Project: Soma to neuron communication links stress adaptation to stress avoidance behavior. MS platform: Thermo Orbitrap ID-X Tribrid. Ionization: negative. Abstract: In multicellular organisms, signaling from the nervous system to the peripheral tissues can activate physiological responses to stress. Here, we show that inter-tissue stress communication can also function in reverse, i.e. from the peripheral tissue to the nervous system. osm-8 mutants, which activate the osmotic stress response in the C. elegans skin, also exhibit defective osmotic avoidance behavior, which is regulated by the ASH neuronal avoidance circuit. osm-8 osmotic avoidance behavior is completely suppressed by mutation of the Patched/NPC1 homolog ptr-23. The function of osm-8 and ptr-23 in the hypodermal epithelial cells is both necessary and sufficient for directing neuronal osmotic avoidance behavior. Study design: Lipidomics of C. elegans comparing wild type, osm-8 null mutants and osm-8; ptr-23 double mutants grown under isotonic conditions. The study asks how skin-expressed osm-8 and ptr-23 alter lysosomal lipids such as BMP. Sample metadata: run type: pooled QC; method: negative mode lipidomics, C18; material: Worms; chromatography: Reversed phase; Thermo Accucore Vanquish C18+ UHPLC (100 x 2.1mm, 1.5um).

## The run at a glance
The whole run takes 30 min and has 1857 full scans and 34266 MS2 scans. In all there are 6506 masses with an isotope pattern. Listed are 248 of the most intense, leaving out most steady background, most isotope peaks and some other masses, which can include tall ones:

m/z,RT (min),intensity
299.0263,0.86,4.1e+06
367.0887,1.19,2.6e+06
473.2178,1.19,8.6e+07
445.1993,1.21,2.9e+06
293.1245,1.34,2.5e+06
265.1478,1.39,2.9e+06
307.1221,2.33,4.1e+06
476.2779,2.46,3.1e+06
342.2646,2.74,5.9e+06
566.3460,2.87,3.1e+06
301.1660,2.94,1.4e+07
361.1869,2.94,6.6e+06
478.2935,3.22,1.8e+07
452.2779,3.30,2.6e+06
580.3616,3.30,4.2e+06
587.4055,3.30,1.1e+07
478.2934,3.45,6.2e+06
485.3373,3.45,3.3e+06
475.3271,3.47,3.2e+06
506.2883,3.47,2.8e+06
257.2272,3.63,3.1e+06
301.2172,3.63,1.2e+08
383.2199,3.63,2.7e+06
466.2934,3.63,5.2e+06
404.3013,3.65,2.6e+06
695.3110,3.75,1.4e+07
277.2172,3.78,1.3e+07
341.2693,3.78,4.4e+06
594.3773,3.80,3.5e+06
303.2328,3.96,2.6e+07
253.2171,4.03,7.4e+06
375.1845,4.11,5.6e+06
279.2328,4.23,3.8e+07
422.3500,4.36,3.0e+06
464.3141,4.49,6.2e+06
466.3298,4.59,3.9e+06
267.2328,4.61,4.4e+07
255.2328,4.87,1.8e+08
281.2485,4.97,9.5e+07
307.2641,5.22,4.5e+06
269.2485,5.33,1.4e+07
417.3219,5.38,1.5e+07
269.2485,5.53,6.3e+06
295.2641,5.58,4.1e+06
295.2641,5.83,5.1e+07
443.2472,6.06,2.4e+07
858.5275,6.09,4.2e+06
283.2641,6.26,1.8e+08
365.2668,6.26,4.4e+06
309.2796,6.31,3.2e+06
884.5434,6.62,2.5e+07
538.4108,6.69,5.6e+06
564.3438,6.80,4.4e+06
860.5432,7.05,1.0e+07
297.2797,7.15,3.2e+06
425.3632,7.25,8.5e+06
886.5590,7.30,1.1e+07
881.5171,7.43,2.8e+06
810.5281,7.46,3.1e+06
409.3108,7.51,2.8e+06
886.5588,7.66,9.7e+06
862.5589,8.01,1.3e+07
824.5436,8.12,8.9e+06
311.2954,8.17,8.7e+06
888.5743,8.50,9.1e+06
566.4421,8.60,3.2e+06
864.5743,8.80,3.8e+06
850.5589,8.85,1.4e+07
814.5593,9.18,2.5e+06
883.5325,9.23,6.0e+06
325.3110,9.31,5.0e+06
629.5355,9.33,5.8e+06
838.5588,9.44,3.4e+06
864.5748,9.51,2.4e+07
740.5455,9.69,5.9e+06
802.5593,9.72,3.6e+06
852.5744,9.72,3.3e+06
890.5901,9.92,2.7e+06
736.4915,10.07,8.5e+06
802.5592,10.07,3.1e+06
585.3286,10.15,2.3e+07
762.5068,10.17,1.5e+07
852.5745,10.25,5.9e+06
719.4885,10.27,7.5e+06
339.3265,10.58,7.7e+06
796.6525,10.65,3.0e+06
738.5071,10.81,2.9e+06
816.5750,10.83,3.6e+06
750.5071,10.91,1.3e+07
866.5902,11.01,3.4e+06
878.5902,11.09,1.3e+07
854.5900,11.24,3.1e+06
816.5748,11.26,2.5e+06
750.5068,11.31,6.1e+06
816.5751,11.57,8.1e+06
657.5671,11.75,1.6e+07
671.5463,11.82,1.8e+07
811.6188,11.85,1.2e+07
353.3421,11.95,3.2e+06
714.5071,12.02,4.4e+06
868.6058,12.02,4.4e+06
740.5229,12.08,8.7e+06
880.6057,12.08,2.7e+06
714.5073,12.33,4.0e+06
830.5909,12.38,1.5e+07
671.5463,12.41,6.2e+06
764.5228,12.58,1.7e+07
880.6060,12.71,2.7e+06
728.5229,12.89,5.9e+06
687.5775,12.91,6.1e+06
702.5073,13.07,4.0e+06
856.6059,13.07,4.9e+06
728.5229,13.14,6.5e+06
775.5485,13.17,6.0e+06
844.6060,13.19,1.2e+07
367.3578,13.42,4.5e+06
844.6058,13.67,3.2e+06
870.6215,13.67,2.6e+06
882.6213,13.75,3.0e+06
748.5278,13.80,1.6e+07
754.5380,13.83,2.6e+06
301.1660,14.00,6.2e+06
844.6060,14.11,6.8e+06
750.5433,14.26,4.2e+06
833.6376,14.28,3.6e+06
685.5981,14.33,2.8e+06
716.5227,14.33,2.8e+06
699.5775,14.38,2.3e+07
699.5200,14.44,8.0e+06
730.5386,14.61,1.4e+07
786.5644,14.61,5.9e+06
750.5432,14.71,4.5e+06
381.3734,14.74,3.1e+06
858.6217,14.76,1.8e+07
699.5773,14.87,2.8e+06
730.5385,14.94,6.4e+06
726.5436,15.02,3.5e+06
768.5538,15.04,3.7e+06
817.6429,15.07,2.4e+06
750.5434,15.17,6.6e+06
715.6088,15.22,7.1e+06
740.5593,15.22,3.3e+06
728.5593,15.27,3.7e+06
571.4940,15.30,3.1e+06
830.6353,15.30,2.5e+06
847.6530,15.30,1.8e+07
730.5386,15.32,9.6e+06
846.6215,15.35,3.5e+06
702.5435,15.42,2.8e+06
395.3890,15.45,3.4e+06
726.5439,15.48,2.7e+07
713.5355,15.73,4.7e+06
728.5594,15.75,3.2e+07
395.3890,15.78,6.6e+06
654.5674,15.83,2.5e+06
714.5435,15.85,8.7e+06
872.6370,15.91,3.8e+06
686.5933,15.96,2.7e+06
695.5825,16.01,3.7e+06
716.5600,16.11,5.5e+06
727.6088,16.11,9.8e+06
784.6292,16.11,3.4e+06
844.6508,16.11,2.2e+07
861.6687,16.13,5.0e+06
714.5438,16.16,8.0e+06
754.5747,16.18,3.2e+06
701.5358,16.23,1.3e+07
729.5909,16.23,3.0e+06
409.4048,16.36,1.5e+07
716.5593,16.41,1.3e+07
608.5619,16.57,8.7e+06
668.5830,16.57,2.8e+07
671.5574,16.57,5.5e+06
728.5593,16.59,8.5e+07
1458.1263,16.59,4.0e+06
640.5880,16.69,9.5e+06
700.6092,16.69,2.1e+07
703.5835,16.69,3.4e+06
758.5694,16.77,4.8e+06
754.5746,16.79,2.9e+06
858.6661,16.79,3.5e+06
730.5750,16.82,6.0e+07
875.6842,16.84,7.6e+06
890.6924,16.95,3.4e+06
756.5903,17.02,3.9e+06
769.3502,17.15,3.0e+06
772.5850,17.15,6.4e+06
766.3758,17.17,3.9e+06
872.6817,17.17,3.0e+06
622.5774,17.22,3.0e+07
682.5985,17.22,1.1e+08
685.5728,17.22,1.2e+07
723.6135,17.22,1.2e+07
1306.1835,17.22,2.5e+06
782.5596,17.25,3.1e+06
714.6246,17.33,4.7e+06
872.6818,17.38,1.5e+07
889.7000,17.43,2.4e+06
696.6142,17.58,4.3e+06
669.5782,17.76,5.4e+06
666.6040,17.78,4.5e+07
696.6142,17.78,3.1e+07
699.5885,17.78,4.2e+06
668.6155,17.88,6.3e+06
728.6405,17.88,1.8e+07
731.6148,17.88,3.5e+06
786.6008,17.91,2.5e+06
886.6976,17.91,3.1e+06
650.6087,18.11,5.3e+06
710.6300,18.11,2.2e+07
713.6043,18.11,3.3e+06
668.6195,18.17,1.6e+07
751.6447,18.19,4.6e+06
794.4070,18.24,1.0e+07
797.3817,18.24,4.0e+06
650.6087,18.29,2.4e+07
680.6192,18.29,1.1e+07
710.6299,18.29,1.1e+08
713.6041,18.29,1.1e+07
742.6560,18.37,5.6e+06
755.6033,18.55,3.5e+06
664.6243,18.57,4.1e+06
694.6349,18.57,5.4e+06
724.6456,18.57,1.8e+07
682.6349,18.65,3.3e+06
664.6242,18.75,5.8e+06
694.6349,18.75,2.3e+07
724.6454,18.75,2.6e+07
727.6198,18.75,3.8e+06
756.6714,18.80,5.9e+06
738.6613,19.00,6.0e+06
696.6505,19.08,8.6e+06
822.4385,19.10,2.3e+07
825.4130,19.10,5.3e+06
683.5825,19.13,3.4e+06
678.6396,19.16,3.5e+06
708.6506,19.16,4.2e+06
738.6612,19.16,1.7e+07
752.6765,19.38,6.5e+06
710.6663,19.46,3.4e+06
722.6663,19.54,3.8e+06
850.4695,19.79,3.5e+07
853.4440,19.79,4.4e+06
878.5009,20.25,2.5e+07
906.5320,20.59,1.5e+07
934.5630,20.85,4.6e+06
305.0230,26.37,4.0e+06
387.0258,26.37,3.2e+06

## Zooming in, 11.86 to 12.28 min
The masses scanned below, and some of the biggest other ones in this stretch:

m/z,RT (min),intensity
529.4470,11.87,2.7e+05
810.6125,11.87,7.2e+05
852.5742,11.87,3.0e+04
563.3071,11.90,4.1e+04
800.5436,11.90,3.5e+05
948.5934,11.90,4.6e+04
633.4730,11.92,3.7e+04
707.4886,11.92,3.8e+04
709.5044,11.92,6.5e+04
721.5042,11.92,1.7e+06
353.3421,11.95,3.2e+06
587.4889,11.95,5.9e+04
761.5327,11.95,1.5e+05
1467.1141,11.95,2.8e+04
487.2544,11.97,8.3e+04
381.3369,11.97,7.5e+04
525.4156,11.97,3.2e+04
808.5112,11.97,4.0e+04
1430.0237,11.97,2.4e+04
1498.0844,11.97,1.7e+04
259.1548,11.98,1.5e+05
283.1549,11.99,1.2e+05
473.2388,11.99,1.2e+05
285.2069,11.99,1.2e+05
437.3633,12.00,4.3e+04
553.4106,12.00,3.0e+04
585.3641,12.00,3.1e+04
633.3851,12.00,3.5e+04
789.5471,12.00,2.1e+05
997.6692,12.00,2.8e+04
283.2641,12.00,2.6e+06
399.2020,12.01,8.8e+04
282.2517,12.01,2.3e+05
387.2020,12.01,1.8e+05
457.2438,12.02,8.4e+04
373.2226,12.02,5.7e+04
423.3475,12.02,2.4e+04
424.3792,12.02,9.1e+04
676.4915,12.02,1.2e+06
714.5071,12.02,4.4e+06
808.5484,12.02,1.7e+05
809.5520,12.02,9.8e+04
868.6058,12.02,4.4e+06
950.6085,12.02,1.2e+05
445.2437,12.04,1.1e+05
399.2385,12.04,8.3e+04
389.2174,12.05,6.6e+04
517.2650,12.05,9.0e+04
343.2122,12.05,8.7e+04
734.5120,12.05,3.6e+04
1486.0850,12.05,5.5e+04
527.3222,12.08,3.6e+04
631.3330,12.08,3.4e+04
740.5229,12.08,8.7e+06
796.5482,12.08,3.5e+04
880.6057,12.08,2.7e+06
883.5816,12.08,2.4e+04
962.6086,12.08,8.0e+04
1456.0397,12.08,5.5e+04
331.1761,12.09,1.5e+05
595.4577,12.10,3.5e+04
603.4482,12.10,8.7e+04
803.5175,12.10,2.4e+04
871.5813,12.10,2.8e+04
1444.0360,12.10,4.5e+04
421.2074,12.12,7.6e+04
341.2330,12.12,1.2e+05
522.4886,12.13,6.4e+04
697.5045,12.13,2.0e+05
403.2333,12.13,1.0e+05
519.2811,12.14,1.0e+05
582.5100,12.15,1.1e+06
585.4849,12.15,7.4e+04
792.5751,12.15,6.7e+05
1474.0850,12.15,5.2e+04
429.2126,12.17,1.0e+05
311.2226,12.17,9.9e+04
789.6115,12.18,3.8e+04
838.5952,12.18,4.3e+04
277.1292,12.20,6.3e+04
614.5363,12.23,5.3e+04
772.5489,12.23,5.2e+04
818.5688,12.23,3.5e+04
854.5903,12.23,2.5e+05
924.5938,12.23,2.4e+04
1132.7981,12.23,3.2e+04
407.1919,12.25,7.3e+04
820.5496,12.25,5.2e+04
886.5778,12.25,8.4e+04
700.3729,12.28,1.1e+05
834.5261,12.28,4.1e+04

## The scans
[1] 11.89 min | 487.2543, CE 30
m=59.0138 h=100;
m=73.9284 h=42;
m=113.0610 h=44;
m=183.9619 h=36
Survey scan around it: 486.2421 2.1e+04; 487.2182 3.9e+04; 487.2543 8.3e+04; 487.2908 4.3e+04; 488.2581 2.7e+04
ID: Tentative composition C24H39O10-. Confidence 0.63. The spectrum may be mixed.
Peaks: 59.0138: C2H3O2-; 113.0610: C6H9O2-

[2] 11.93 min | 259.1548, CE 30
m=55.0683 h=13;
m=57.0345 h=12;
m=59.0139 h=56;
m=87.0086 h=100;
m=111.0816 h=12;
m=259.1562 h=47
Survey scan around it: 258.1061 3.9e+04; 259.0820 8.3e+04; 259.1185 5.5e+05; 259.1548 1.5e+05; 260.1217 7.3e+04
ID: The ion is C13H23O5-. Confidence 0.98.
Peaks: 57.0345: C3H5O-; 59.0139: C2H3O2-; 87.0086: C3H3O3-; 111.0816: C7H11O-; 259.1562: precursor

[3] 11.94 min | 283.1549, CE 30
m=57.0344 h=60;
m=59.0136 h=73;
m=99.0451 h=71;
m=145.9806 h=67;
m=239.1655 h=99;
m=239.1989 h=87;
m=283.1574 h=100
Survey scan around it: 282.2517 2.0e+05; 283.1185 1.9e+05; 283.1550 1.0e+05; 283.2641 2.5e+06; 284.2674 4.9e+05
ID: The ion is C15H23O5-. Confidence 0.91.
Peaks: 57.0344: C3H5O-; 59.0136: C2H3O2-; 99.0451: C5H7O2-; 239.1655: C14H23O3-; 283.1574: precursor
Ranked candidates for C15H24O5 [M-H]-: Dihydroartemisinin, CC1CCC2C(C)C(O)OC3OC4(C)CCC1C32OO4 (0.22); none of these (0.78)

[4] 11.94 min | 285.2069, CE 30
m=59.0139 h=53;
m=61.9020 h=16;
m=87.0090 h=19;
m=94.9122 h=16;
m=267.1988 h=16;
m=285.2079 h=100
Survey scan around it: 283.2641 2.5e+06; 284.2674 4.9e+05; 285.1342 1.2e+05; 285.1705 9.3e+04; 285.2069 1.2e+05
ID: The ion is C16H29O4-. Confidence 0.98.
Peaks: 59.0139: C2H3O2-; 87.0090: C3H3O3-; 285.2079: precursor

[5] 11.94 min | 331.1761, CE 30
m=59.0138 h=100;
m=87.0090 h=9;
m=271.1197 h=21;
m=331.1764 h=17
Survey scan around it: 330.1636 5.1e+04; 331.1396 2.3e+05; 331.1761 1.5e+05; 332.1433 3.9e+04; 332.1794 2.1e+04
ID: The ion is C16H27O7-. Confidence 0.98.
Peaks: 59.0138: C2H3O2-; 87.0090: C3H3O3-; 331.1764: precursor

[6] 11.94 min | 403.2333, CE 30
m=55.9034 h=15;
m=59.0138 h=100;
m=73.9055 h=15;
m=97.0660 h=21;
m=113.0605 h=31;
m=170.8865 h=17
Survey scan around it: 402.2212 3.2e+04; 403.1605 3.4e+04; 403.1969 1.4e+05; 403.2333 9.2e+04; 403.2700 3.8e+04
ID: The ion is C20H35O8-. Confidence 0.98.
Peaks: 59.0138: C2H3O2-; 97.0660: C6H9O-; 113.0605: C6H9O2-

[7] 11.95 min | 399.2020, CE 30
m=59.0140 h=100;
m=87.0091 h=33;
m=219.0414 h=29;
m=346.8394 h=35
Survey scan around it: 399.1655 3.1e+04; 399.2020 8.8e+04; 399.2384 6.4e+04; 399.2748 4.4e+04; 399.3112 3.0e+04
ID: The ion is C20H31O8-. Confidence 0.92.
Peaks: 59.0140: C2H3O2-; 87.0091: C3H3O3-

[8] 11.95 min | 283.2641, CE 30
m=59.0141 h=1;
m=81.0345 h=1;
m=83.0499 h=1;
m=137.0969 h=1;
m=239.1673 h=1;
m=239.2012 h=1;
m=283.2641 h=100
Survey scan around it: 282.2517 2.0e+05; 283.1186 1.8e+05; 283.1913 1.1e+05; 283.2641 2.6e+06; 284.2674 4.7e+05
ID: The ion is C18H35O2-. Possibly formed in the source. Confidence 0.99.
Peaks: 59.0141: C2H3O2-; 81.0345: C5H5O-; 83.0499: C5H7O-; 137.0969: C9H13O-; 239.2012: C15H27O2-; 283.2641: precursor

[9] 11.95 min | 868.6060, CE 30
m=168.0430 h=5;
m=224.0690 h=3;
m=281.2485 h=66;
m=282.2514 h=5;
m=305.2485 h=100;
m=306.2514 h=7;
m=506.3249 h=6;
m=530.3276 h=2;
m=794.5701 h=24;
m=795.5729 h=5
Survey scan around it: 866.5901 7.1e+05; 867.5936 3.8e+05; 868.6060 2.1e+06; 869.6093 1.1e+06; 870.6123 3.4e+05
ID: PC 18:1_20:3, C46H84NO8P, [M+CH3COO]-; phosphatidylcholine by its class-specific fragments.
Peaks: 168.0430: C4H11NO4P-; 281.2485: C18H33O2-; 305.2485: C20H33O2-; 506.3249: C25H49NO7P-; 794.5701: C45H81NO8P-

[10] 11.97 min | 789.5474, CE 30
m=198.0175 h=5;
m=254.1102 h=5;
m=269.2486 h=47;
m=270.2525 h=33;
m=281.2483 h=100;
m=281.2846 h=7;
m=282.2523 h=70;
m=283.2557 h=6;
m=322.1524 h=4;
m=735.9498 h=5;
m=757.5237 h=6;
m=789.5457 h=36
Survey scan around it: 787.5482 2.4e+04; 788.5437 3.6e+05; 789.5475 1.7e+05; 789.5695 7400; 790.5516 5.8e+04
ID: The ion is C42H79NO10P-. Confidence 0.90. Class: Glycerophospholipids. What was isolated is the M+1 isotope of that ion.

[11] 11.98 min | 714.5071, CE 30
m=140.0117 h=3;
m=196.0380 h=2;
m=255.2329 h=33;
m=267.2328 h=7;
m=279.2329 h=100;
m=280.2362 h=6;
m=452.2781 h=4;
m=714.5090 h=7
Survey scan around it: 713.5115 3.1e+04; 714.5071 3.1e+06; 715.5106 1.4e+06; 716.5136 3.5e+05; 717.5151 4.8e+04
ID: The fragments point to phosphatidylethanolamine: PE 16:0_18:2, C39H74NO8P, [M-H]-.
Peaks: 255.2329: C16H31O2-; 267.2328: C17H31O2-; 279.2329: C18H31O2-; 714.5090: precursor

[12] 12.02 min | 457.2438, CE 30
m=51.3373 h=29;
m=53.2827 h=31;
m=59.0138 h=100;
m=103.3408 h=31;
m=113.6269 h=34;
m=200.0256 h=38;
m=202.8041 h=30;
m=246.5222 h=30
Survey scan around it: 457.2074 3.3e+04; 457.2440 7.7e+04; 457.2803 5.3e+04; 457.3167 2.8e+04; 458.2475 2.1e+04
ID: Tentative composition C23H37O9-. This scan alone may not settle the call. Some main peaks are unassigned, so the spectrum may be mixed. The spectrum may be mixed.

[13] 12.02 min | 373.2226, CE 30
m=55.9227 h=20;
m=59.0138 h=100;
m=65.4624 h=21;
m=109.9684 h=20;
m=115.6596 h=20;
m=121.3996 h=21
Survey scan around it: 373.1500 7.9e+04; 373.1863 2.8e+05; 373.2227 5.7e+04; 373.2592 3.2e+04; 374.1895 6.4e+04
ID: Tentative composition C19H33O7-. Some main peaks are unassigned, so the spectrum may be mixed. The spectrum may be mixed.

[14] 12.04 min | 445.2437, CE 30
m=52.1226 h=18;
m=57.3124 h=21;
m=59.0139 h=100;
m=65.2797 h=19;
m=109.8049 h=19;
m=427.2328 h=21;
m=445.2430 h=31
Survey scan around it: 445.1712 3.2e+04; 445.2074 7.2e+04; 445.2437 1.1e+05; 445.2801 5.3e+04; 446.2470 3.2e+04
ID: Tentative composition C22H37O9-. This scan alone may not settle the call. Confidence 0.74. The spectrum may be mixed.
Peaks: 59.0139: C2H3O2-; 427.2328: C22H35O8-; 445.2430: precursor

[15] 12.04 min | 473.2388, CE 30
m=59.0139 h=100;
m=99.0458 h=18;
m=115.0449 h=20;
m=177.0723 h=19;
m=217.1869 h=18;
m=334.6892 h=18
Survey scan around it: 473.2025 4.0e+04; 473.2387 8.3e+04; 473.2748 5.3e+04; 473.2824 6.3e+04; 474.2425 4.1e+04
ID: Tentative composition C23H37O10-. This scan alone may not settle the call. Confidence 0.71. The spectrum may be mixed.
Peaks: 59.0139: C2H3O2-; 99.0458: C5H7O2-

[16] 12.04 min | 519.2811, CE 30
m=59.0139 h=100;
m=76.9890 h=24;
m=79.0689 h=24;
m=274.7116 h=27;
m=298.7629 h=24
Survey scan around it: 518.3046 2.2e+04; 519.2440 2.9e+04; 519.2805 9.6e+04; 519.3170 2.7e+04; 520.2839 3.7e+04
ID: Tentative composition C25H43O11-. This scan alone may not settle the call. Confidence 0.74.
Peaks: 59.0139: C2H3O2-

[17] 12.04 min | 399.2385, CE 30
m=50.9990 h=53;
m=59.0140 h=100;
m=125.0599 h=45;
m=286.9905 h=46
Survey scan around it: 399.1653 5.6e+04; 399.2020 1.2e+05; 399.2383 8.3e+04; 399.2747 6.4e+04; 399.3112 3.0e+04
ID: Tentative composition C21H35O7-. Confidence 0.90. The spectrum may be mixed.
Peaks: 59.0140: C2H3O2-; 125.0599: C7H9O2-

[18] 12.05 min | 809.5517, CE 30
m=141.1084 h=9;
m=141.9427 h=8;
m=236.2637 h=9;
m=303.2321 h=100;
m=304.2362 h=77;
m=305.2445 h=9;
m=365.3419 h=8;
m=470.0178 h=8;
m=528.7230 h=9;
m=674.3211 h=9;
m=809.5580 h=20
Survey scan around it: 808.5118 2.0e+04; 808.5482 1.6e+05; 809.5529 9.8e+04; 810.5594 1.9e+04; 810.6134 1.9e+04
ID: Likely formula C45H80NO9P ([M-H]-, ion C45H79NO9P-). Confidence 0.74. Class: Glycerophospholipids. What was isolated is the M+1 isotope of that ion.

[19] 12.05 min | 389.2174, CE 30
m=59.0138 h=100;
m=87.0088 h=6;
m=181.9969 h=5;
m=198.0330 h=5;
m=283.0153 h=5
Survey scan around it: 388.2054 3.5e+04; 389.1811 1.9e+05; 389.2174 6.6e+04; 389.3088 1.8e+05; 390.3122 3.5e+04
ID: The ion is C19H33O8-. This scan alone may not settle the call. Confidence 0.93. The spectrum may be mixed.
Peaks: 59.0138: C2H3O2-; 87.0088: C3H3O3-

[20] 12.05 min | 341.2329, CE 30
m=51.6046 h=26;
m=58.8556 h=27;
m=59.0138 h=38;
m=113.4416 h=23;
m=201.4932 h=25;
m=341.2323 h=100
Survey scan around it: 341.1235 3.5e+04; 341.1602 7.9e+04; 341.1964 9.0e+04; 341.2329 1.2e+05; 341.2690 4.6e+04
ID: The ion is C19H33O5-. This scan alone may not settle the call. The spectrum may be mixed.

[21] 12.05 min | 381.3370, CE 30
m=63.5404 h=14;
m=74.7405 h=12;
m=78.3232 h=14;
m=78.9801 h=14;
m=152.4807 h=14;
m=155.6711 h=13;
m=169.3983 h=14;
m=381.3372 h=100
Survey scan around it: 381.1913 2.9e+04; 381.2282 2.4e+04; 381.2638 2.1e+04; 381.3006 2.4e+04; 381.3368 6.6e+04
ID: Tentative composition C24H45O3-. This scan alone may not settle the call. The spectrum may be mixed.

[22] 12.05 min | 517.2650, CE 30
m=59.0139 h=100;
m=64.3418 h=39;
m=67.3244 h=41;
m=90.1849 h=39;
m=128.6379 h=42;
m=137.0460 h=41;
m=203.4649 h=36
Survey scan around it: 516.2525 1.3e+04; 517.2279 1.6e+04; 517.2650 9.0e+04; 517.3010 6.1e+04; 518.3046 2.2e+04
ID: Tentative composition C25H41O11-. Another ion of the same compound would help confirm this. Some main peaks are unassigned, so the spectrum may be mixed. The spectrum may be mixed.

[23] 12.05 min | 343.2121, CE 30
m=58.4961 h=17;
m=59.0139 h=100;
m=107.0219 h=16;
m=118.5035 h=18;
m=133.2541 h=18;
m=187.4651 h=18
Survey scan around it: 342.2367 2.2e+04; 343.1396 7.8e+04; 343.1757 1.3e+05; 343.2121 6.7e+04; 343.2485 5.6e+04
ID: The ion is C18H31O6-. This scan alone may not settle the call. Confidence 0.97. The spectrum may be mixed.
Peaks: 59.0139: C2H3O2-

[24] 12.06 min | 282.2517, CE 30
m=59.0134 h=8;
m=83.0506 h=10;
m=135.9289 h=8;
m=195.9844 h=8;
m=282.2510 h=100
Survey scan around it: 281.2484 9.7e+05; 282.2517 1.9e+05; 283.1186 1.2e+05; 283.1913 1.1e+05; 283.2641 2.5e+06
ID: Tentative composition C18H33O2-. What was isolated is the M+1 isotope of that ion. Confidence 0.88.

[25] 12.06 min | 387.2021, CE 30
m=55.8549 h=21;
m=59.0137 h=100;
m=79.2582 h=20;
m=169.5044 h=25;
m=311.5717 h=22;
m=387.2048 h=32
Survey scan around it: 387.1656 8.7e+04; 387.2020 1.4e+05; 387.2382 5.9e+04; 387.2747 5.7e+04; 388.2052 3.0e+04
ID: The ion is C19H31O8-. This scan alone may not settle the call. Confidence 0.96. The spectrum may be mixed.
Peaks: 59.0137: C2H3O2-; 387.2048: precursor

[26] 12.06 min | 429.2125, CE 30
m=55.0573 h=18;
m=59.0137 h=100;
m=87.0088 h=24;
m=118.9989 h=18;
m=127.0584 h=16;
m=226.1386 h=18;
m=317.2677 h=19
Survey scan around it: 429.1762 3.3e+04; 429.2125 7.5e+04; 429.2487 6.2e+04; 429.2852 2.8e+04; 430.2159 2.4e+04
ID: Tentative composition C21H33O9-. This scan alone may not settle the call. Confidence 0.83. The spectrum may be mixed.
Peaks: 59.0137: C2H3O2-; 87.0088: C3H3O3-; 118.9989: C3H3O5-

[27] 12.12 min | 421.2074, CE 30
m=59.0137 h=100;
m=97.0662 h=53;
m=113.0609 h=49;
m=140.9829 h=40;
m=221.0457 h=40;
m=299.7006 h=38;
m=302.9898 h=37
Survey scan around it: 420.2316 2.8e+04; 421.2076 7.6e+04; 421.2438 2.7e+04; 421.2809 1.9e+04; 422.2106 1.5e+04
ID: Tentative composition C19H33O10-. Confidence 0.66.
Peaks: 59.0137: C2H3O2-; 97.0662: C6H9O-; 113.0609: C6H9O2-; 221.0457: C11H9O5-

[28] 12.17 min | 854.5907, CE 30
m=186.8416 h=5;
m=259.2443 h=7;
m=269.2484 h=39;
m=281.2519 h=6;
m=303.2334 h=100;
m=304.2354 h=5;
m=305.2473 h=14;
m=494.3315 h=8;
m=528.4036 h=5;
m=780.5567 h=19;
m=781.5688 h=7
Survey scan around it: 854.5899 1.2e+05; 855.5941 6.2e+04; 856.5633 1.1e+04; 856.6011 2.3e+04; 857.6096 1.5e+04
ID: Fragments are those of a phosphatidylcholine. Mass fits PC 17:0_20:4, C45H82NO8P, as [M+CH3COO]-.
Peaks: 269.2484: C17H33O2-; 303.2334: C20H31O2-; 528.4036: C26H59NO7P-; 780.5567: C44H79NO8P-

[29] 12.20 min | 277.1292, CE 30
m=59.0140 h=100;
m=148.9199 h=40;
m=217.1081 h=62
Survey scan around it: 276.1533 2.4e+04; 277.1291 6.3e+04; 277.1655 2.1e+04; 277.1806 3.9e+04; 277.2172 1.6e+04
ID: The ion is C12H21O7-. Confidence 0.90.
Peaks: 59.0140: C2H3O2-; 217.1081: C10H17O5-

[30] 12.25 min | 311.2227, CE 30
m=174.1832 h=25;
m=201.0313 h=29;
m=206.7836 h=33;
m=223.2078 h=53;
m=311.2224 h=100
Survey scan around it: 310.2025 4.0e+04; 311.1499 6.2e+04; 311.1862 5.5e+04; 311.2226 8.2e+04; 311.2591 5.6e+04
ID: Tentative composition C18H31O4-. The spectrum may be mixed.

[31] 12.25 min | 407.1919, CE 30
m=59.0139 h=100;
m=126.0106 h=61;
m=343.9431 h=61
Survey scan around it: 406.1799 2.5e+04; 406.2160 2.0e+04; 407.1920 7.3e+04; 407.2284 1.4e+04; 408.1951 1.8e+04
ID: The ion is C18H31O10-. Another ion of the same compound would help confirm this. Confidence 0.92.
Peaks: 59.0139: C2H3O2-

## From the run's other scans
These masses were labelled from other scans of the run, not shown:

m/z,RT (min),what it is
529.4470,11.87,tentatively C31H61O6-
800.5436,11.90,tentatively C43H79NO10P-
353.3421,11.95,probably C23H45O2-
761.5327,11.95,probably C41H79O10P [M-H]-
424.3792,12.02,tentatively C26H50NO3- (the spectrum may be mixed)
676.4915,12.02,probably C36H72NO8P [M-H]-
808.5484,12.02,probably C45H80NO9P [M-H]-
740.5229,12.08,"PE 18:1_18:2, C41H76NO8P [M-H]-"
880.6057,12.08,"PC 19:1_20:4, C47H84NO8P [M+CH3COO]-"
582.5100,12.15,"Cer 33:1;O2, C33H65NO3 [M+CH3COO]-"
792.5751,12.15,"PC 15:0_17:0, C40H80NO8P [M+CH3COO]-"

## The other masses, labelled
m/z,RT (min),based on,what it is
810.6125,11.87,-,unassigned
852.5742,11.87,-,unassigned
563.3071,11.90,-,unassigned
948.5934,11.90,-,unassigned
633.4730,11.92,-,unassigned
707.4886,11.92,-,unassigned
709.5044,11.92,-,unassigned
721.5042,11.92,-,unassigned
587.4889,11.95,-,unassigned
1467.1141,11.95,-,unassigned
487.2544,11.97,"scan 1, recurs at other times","tentatively C24H39O10- (the spectrum may be mixed) (perhaps background, or a peak's tail)"
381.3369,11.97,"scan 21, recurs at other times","tentatively C24H45O3- (the spectrum may be mixed) (perhaps background, or a peak's tail)"
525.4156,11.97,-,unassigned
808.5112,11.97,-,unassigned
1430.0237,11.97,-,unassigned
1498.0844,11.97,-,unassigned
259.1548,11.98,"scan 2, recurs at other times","C13H23O5- (perhaps background, or a peak's tail)"
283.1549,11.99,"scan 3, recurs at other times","C15H23O5- (perhaps background, or a peak's tail)"
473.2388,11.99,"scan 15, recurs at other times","tentatively C23H37O10- (the spectrum may be mixed) (perhaps background, or a peak's tail)"
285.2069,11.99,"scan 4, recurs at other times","C16H29O4- (perhaps background, or a peak's tail)"
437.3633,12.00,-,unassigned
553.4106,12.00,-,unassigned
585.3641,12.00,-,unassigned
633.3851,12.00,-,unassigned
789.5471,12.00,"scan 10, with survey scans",probably an isotope peak of 788.5435
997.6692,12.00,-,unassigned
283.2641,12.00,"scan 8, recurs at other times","C18H35O2- (perhaps background, or a peak's tail)"
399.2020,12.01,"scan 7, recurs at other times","C20H31O8- (perhaps background, or a peak's tail)"
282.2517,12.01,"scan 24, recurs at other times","perhaps an isotope peak of C18H33O2- (perhaps background, or a peak's tail)"
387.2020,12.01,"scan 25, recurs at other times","probably C19H31O8- (the spectrum may be mixed) (perhaps background, or a peak's tail)"
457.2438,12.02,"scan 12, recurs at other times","tentatively C23H37O9- (the spectrum may be mixed) (perhaps background, or a peak's tail)"
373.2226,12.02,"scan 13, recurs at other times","tentatively C19H33O7- (the spectrum may be mixed) (perhaps background, or a peak's tail)"
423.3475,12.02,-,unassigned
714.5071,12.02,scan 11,"PE 16:0_18:2, C39H74NO8P [M-H]-"
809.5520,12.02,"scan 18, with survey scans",probably an isotope peak of 808.5484
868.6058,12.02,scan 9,"PC 18:1_20:3, C46H84NO8P [M+CH3COO]-"
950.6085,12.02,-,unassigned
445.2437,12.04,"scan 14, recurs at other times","tentatively C22H37O9- (the spectrum may be mixed) (perhaps background, or a peak's tail)"
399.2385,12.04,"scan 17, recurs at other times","tentatively C21H35O7- (the spectrum may be mixed) (perhaps background, or a peak's tail)"
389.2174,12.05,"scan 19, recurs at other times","probably C19H33O8- (the spectrum may be mixed) (perhaps background, or a peak's tail)"
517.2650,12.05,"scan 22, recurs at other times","tentatively C25H41O11- (the spectrum may be mixed) (perhaps background, or a peak's tail)"
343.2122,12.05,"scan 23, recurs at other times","probably C18H31O6- (the spectrum may be mixed) (perhaps background, or a peak's tail)"
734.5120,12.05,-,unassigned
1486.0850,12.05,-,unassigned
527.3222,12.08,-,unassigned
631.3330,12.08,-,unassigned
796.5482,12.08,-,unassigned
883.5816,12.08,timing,probably [M+NO3]- of the molecule that gives 880.6057 (PC 19:1_20:4)
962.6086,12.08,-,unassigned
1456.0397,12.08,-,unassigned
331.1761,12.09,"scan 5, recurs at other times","C16H27O7- (perhaps background, or a peak's tail)"
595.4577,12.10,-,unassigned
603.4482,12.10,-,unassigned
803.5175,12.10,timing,probably [M+NO3]- of the molecule that gives 740.5229 (PE 18:1_18:2)
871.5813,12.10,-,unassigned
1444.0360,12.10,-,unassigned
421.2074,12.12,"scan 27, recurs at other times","tentatively C19H33O10- (perhaps background, or a peak's tail)"
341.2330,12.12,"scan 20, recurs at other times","probably C19H33O5- (the spectrum may be mixed) (perhaps background, or a peak's tail)"
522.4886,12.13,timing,probably [M-H]- of the molecule that gives 582.5100 (Cer 33:1;O2)
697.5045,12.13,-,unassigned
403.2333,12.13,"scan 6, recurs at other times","C20H35O8- (perhaps background, or a peak's tail)"
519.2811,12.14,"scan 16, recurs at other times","tentatively C25H43O11- (perhaps background, or a peak's tail)"
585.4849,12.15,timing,probably [M+NO3]- of the molecule that gives 582.5100 (Cer 33:1;O2)
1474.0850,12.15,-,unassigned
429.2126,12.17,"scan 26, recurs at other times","tentatively C21H33O9- (the spectrum may be mixed) (perhaps background, or a peak's tail)"
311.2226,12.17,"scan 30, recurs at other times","tentatively C18H31O4- (the spectrum may be mixed) (perhaps background, or a peak's tail)"
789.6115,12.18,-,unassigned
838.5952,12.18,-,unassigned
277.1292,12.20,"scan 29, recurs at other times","C12H21O7- (perhaps background, or a peak's tail)"
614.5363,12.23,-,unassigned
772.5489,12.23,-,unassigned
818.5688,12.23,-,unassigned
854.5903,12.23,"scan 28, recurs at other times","PC 17:0_20:4, C45H82NO8P [M+CH3COO]- (perhaps background, or a peak's tail)"
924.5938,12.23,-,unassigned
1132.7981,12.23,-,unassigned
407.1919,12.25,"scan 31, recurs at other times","probably C18H31O10- (perhaps background, or a peak's tail)"
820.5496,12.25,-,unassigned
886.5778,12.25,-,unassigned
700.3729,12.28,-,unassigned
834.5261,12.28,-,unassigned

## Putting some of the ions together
- At 12.08 min, 2 masses probably come from one molecule, PE 18:1_18:2 (C41H76NO8P): 740.5229 [M-H]- and 803.5175 [M+NO3]-.
- At 12.08 min, 2 masses probably come from one molecule, PC 19:1_20:4 (C47H84NO8P): 880.6057 [M+CH3COO]- and 883.5816 [M+NO3]-.
- At 12.15 min, 3 masses probably come from one molecule, Cer 33:1;O2 (C33H65NO3): 582.5100 [M+CH3COO]-, 522.4886 [M-H]- and 585.4849 [M+NO3]-.